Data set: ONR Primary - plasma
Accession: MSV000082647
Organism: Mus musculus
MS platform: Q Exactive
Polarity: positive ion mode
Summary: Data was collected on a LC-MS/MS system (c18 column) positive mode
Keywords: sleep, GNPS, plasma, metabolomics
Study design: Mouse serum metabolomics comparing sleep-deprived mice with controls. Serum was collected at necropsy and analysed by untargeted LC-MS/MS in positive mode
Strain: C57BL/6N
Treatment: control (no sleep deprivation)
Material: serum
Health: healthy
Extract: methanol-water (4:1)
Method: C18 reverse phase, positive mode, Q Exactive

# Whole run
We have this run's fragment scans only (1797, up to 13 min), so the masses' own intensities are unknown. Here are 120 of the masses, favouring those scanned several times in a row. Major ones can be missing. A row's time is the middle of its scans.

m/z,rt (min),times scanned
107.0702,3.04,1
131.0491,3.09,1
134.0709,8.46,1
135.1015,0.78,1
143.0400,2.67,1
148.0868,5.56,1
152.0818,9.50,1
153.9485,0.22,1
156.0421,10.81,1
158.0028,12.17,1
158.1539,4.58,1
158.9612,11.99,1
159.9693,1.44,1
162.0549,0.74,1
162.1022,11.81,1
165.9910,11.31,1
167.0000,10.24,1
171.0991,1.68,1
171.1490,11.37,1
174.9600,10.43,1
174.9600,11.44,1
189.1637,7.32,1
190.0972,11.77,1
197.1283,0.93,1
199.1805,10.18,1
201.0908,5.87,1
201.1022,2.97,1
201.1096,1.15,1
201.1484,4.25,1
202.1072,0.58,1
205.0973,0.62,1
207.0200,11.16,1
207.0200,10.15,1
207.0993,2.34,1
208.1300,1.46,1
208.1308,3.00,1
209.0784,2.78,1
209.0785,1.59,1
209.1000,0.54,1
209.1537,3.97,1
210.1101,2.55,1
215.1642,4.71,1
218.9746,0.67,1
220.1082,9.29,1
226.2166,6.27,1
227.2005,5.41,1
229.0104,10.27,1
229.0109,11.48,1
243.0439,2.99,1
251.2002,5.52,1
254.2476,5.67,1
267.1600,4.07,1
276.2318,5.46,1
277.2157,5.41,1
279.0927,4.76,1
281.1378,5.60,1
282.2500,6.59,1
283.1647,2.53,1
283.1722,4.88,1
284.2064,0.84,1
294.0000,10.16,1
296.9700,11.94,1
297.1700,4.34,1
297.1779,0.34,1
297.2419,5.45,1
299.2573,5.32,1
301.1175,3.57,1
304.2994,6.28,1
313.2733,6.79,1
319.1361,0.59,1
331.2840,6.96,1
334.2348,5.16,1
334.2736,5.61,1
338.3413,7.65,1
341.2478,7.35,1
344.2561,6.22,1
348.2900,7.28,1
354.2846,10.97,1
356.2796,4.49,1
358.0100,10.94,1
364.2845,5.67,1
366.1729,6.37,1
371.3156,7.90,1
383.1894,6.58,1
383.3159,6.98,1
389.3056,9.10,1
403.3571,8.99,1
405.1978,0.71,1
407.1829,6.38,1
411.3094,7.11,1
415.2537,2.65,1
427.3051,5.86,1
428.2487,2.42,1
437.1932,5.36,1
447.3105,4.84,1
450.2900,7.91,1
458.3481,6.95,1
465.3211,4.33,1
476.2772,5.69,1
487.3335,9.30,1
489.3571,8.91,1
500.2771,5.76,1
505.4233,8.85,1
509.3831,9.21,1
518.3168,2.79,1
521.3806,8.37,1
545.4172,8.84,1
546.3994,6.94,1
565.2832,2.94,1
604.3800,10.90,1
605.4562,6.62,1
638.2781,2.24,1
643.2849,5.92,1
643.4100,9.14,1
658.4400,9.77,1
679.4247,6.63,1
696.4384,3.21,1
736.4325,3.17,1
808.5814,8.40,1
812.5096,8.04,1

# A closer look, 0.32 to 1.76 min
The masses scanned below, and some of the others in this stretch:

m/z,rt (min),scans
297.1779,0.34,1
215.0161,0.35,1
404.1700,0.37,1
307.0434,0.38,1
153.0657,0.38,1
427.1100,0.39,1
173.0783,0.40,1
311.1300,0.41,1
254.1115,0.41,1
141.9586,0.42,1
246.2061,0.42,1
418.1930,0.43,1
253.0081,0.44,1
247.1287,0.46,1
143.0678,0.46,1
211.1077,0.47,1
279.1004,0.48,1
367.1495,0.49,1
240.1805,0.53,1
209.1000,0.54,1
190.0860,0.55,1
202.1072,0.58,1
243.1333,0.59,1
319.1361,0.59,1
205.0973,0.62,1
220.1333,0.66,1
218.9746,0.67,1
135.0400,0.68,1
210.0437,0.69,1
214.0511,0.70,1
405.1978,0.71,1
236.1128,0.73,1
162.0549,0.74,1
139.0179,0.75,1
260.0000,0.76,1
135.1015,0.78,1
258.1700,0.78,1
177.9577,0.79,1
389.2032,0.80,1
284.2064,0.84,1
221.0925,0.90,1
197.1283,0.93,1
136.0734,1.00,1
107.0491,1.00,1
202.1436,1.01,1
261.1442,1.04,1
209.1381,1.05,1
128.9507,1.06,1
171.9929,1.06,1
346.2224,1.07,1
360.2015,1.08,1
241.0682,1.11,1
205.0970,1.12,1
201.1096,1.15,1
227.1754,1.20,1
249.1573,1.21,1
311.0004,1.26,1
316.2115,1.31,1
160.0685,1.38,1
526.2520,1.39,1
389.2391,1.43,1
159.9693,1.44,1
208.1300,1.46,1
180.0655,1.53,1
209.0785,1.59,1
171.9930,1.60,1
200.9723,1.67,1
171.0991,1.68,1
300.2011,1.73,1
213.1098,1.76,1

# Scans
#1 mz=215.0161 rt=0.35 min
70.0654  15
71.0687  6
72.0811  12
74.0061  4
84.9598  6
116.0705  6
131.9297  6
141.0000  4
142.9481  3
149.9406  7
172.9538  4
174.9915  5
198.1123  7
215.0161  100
Unknown.

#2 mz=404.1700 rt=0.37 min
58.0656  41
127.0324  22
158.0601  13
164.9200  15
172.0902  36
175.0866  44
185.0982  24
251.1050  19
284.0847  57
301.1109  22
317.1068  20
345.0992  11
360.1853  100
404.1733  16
Low-mass fragments fit 58.0656 C3H8N+.

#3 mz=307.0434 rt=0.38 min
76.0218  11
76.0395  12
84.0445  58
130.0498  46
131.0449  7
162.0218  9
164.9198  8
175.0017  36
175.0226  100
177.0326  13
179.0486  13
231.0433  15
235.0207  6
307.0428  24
Ranked ion formulas (unconfirmed): C8H12N4O7P+ 0.41. Mass differences fit C5H8O4 to 175.0017. Low-mass fragments fit 130.0498 C5H8NO3+, 84.0445 C4H6NO+, 76.0395 C2H6NO2+.

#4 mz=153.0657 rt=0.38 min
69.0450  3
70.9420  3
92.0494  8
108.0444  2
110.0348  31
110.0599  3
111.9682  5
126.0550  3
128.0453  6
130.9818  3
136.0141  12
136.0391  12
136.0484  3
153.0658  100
Likely formula C7H8N2O2 ([M+H]+, ion C7H9N2O2+).

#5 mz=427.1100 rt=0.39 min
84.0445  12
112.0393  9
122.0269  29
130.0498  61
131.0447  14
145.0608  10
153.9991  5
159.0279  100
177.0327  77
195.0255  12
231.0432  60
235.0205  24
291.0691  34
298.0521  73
Ranked ion formulas (unconfirmed): C17H23N4O5S2+ 0.37. Low-mass fragments fit 145.0608 C5H9N2O3+, 130.0498 C5H8NO3+, 112.0393 C5H6NO2+, 84.0445 C4H6NO+.

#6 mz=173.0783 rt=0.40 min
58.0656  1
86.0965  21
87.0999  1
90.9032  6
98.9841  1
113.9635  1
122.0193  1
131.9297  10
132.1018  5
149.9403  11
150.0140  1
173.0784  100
Not annotated.

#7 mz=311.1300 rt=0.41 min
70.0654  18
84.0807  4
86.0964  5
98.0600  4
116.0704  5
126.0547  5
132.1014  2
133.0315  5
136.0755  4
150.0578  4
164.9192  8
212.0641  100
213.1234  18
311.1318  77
Low-mass fragments fit 86.0964 C5H12N+, 70.0654 C4H8N+.

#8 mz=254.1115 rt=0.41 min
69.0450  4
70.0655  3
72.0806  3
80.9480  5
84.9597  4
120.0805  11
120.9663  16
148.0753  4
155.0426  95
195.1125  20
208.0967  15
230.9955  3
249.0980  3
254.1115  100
Likely formula C9H17N3O4 ([M+Na]+, ion C9H17N3NaO4+).
Possible structures for C9H17N3O4 [M+Na]+ (probability):
  Gly-Gly-Val, CC(C)C(NC(=O)CNC(=O)CN)C(=O)O (0.08)
  Asn-Val, CC(C)C(NC(=O)C(N)CC(N)=O)C(=O)O (0.03)
  not listed (0.89)
Peak formulas, by exact mass:
  120.0805 C8H10N+
  155.0426 C4H8N2NaO3+ (loss of C5H9NO)
  254.1115 C9H17N3NaO4+ precursor

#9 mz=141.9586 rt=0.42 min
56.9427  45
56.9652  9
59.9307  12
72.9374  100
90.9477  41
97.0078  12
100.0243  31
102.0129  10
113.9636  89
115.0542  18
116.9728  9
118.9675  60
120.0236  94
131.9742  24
Reads as inorganic or metal-containing ion.

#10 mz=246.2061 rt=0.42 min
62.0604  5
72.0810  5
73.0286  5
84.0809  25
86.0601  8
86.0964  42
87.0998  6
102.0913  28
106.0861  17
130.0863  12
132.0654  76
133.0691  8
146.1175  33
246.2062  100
The ion is C13H28NO3+.
Possible structures for C13H27NO3 [M+H]+ (probability):
  CC1(C)CC(O)CC(C)(C)N1CCOCCO (in silico) (0.16)
  CC(C)(O)CON1C(C)(C)CC(O)CC1(C)C (0.06)
  not listed (0.78)
Peak formulas, by exact mass:
  62.0604 C2H8NO+
  72.0810 C4H10N+
  73.0286 C3H5O2+
  84.0809 C5H10N+
  86.0601 C4H8NO+
  86.0964 C5H12N+
  102.0913 C5H12NO+
  106.0861 C4H12NO2+
  130.0863 C6H12NO2+
  132.0654 C5H10NO3+
  146.1175 C7H16NO2+
  246.2062 C13H28NO3+ precursor

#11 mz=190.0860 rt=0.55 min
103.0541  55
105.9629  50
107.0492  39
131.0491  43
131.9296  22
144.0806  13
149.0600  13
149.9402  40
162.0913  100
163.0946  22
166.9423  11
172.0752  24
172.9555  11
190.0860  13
The ion is C11H12NO2+.
Possible structures (probability):
  Phensuximide, CN1C(=O)CC(c2ccccc2)C1=O as [M+H]+ (0.22)
  N-acetylphenylalanine, CC(=O)NC(Cc1ccccc1)C(=O)O as [M+H-H2O]+ (0.06)
  not listed (0.72)
Peak formulas, by exact mass:
  103.0541 C8H7+ (loss of C3H5NO2)
  107.0492 C7H7O+ (loss of C4H5NO)
  131.0491 C9H7O+ (loss of C2H5NO)
  144.0806 C10H10N+ (loss of CH2O2)
  149.0600 C9H9O2+ (loss of C2H3N)
  162.0913 C10H12NO+ (loss of CO)
  172.0752 C11H10NO+ (loss of H2O)
  190.0860 C11H12NO2+ precursor

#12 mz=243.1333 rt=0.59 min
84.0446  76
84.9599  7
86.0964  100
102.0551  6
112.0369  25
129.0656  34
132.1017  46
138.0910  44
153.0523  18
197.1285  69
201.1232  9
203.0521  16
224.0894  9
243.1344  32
The ion is C11H19N2O4+.
Peak formulas, by exact mass:
  84.0446 C4H6NO+
  86.0964 C5H12N+
  102.0551 C4H8NO2+
  129.0656 C5H9N2O2+
  132.1017 C6H14NO2+
  138.0910 C8H12NO+
  197.1285 C10H17N2O2+ (loss of CH2O2)
  201.1232 C9H17N2O3+ (loss of C2H2O)
  243.1344 C11H19N2O4+ precursor

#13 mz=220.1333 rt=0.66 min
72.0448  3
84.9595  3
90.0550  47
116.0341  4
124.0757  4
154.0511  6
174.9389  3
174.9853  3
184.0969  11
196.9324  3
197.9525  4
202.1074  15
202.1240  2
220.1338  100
Tentative composition C13H18NO2+.
Peak formulas, by exact mass:
  72.0448 C3H6NO+
  90.0550 C3H8NO2+
  124.0757 C7H10NO+ (loss of C6H8O)
  220.1338 C13H18NO2+ precursor

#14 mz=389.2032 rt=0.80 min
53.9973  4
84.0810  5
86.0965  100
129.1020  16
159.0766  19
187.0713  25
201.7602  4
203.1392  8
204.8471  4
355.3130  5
Likely formula C16H28N4O7 ([M+H]+, ion C16H29N4O7+). Class: Polypeptides.
Peak formulas, by exact mass:
  84.0810 C5H10N+
  86.0965 C5H12N+
  129.1020 C6H13N2O+
  159.0766 C6H11N2O3+
  187.0713 C7H11N2O4+
  203.1392 C9H19N2O3+

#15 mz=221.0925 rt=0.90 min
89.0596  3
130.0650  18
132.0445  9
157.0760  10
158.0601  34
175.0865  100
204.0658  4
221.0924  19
Likely formula C11H12N2O3 ([M+H]+, ion C11H13N2O3+). Class: Indoles and derivatives.
Possible structures for C11H12N2O3 [M+H]+ (probability):
  Oxindolylalanine, NC(CC1C(=O)Nc2ccccc21)C(=O)O (0.60)
  O=C(O)C1CC2c3ccccc3NOC2N1 (0.04)
  2-(3-amino-2-oxo-3,4-dihydro-1H-quinolin-4-yl)acetic acid, NC1C(=O)Nc2ccccc2C1CC(=O)O (0.04)
  O=C(O)C1CC2(O)c3ccccc3NC2N1 (0.03)
  not listed (0.29)
Peak formulas, by exact mass:
  130.0650 C9H8N+ (loss of C2H5NO3)
  132.0445 C8H6NO+ (loss of C3H7NO2)
  157.0760 C10H9N2+ (loss of CH2O2 + H2O)
  158.0601 C10H8NO+ (loss of CH5NO2)
  175.0865 C10H11N2O+ (loss of CH2O2)
  221.0924 C11H13N2O3+ precursor

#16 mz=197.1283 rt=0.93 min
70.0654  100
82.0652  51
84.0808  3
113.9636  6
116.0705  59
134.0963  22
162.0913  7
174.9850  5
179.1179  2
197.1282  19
The ion is C10H17N2O2+.
Peak formulas, by exact mass:
  70.0654 C4H8N+
  82.0652 C5H8N+
  116.0705 C5H10NO2+ (loss of C5H7N)
  134.0963 C9H12N+ (loss of CH5NO2)
  162.0913 C10H12NO+ (loss of H2O + NH3)
  197.1282 C10H17N2O2+ precursor

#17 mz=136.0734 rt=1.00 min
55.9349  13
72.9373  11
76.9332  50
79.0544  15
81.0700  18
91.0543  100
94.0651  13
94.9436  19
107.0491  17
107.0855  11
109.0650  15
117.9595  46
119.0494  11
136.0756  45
The ion is C8H10NO+.
Peak formulas, by exact mass:
  79.0544 C6H7+ (loss of C2H3NO)
  81.0700 C6H9+ (loss of C2HNO)
  91.0543 C7H7+ (loss of CH3NO)
  94.0651 C6H8N+ (loss of C2H2O)
  107.0491 C7H7O+ (loss of CH3N)
  109.0650 C7H9O+ (loss of HCN)
  119.0494 C8H7O+ (loss of NH3)
  136.0756 C8H10NO+ precursor

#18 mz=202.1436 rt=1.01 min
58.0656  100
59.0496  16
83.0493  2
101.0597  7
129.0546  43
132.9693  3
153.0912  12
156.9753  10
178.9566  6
The ion is C10H20NO3+.
Peak formulas, by exact mass:
  58.0656 C3H8N+
  59.0496 C3H7O+
  101.0597 C5H9O2+
  129.0546 C6H9O3+ (loss of C4H11N)
  153.0912 C9H13O2+

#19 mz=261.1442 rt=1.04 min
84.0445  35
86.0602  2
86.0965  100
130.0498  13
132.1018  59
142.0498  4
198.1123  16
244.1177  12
Level 2: gamma-Glutamylleucine | C11H20N2O5 | [M+H]+ | CC(C)CC(NC(=O)CCC(N)C(=O)O)C(=O)O Regioisomers cannot be ruled out by MS2.
Peak formulas, by exact mass:
  84.0445 C4H6NO+
  86.0602 C4H8NO+
  86.0965 C5H12N+
  130.0498 C5H8NO3+
  132.1018 C6H14NO2+
  142.0498 C6H8NO3+
  198.1123 C10H16NO3+ (loss of CH5NO2)
  244.1177 C11H18NO5+ (loss of NH3)

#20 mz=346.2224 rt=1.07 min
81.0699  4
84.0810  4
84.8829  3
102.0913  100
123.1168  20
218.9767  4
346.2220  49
Likely formula C17H31NO6 ([M+H]+, ion C17H32NO6+).
Possible structures for C17H31NO6 [M+H]+ (probability):
  CC1(C)CC(OC(=O)CCC(=O)OCCO)CC(C)(C)N1CCO (in silico) (0.16)
  CC1(C)CC(OCCOC(=O)CCC(=O)O)CC(C)(C)N1CCO (in silico) (0.05)
  not listed (0.79)
Peak formulas, by exact mass:
  81.0699 C6H9+
  84.0810 C5H10N+
  102.0913 C5H12NO+
  123.1168 C9H15+
  346.2220 C17H32NO6+ precursor

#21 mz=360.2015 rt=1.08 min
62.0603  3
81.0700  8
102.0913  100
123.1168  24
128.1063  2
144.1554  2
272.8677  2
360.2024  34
Likely formula C17H29NO7 ([M+H]+, ion C17H30NO7+).
Possible structures for C17H29NO7 [M+H]+ (probability):
  CC1(C)CC(OC(=O)CC(CC(=O)O)C(=O)O)CC(C)(C)N1CCO (in silico) (0.13)
  not listed (0.87)
Peak formulas, by exact mass:
  81.0700 C6H9+
  102.0913 C5H12NO+
  123.1168 C9H15+
  360.2024 C17H30NO7+ precursor

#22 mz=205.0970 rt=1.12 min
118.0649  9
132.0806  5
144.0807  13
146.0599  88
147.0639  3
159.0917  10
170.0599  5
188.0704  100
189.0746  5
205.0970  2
Level 2: Tryptophan | C11H12N2O2 | [M+H]+ | NC(Cc1c[nH]c2ccccc12)C(=O)O The isomer O=C(O)CNCc1c[nH]c2ccccc12 fits about as well.
Peak formulas, by exact mass:
  118.0649 C8H8N+ (loss of C3H5NO2)
  132.0806 C9H10N+ (loss of C2H3NO2)
  144.0807 C10H10N+ (loss of CH3NO2)
  146.0599 C9H8NO+ (loss of C2H5NO)
  159.0917 C10H11N2+ (loss of CH2O2)
  170.0599 C11H8NO+ (loss of H2O + NH3)
  188.0704 C11H10NO2+ (loss of NH3)
  205.0970 C11H13N2O2+ precursor

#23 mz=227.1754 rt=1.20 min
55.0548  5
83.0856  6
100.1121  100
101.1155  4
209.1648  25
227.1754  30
The ion is C12H23N2O2+.
Peak formulas, by exact mass:
  55.0548 C4H7+
  83.0856 C6H11+
  100.1121 C6H14N+
  209.1648 C12H21N2O+ (loss of H2O)
  227.1754 C12H23N2O2+ precursor

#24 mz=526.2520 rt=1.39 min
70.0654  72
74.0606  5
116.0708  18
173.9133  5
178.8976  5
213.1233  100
The ion is C23H36N5O9+.
Peak formulas, by exact mass:
  70.0654 C4H8N+
  74.0606 C3H8NO+
  116.0708 C5H10NO2+
  213.1233 C10H17N2O3+

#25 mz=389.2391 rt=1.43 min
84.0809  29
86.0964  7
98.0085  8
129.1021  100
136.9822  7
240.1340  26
Likely formula C17H32N4O6 ([M+H]+, ion C17H33N4O6+). Class: Polypeptides.
Possible structures for C17H32N4O6 [M+H]+ (probability):
  Glu-Lys-Leu, CC(C)CC(NC(=O)C(CCCCN)NC(=O)C(N)CCC(=O)O)C(=O)O (0.14)
  Glu-Lys-Ile, CCC(C)C(NC(=O)C(CCCCN)NC(=O)C(N)CCC(=O)O)C(=O)O (0.05)
  not listed (0.81)
Peak formulas, by exact mass:
  84.0809 C5H10N+
  86.0964 C5H12N+
  129.1021 C6H13N2O+
  240.1340 C11H18N3O3+

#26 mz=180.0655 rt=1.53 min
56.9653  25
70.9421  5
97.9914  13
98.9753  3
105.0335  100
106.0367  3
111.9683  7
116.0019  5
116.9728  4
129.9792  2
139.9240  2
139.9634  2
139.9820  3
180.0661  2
The ion is C9H10NO3+.
Peak formulas, by exact mass:
  105.0335 C7H5O+ (loss of C2H5NO2)
  180.0661 C9H10NO3+ precursor

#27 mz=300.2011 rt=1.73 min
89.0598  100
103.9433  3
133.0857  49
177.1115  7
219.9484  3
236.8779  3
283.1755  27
[M+NH4]+ of C12H26O7: Hexaethylene glycol, OCCOCCOCCOCCOCCOCCO. Class: Organooxygen compounds.
Possible structures for C12H26O7 [M+NH4]+ (probability):
  Hexaethylene glycol, OCCOCCOCCOCCOCCOCCO (0.94)
  not listed (0.06)
Peak formulas, by exact mass:
  89.0598 C4H9O2+ from *CCOCCO
  133.0857 C6H13O3+ from *CCOCCOCCO
  283.1755 C12H27O7+ (loss of NH3)

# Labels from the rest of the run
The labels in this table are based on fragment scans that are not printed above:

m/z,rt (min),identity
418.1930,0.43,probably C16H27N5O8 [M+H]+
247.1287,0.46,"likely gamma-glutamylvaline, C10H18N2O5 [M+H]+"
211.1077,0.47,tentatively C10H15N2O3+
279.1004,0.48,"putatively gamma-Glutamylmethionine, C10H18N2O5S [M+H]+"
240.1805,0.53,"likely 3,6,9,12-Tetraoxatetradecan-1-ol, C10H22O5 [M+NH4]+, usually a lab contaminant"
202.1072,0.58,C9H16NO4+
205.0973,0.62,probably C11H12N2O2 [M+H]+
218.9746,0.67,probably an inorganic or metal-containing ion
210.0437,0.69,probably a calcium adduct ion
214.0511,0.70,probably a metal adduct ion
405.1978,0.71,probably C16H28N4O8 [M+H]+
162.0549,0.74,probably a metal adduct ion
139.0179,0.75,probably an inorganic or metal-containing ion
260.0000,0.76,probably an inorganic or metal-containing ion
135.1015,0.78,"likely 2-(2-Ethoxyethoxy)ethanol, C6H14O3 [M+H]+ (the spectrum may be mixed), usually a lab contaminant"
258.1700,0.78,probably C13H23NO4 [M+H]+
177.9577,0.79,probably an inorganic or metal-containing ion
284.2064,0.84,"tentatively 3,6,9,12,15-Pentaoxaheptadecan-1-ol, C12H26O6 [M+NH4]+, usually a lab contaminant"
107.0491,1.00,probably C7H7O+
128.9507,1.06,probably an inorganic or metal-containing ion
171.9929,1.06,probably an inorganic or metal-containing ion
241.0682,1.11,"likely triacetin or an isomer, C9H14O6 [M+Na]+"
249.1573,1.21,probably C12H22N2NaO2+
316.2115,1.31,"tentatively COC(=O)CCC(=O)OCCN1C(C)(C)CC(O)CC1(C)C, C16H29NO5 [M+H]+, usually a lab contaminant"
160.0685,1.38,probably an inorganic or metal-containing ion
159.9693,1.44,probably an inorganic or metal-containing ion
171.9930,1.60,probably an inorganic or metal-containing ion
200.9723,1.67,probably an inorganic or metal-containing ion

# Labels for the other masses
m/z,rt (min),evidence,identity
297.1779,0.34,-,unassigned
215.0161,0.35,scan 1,unassigned
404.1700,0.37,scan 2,unassigned
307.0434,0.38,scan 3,unassigned
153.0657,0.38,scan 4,probably C7H8N2O2 [M+H]+
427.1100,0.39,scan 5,unassigned
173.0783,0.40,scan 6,unassigned
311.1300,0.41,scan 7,unassigned
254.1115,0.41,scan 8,probably C9H17N3O4 [M+Na]+
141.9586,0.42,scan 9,probably an inorganic or metal-containing ion
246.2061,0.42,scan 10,C13H28NO3+
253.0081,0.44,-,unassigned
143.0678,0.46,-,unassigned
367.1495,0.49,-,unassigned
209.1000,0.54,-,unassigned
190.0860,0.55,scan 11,C11H12NO2+
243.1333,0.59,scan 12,C11H19N2O4+
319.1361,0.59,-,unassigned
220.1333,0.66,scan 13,tentatively C13H18NO2+
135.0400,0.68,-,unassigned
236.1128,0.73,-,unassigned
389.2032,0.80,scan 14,probably C16H28N4O7 [M+H]+
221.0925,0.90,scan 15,probably C11H12N2O3 [M+H]+
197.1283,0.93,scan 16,C10H17N2O2+
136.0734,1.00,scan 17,C8H10NO+
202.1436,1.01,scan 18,C10H20NO3+
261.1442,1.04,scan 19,"putatively gamma-Glutamylleucine or an isomer, C11H20N2O5 [M+H]+"
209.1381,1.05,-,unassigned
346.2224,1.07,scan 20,probably C17H31NO6 [M+H]+
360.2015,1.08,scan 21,probably C17H29NO7 [M+H]+
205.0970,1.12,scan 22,"putatively Tryptophan or an isomer, C11H12N2O2 [M+H]+"
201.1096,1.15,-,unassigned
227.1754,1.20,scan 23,C12H23N2O2+
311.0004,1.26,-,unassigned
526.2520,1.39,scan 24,C23H36N5O9+
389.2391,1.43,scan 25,probably C17H32N4O6 [M+H]+
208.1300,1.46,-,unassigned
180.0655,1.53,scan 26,C9H10NO3+
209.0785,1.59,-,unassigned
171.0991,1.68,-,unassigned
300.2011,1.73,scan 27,"Hexaethylene glycol, C12H26O7 [M+NH4]+, usually a lab contaminant"
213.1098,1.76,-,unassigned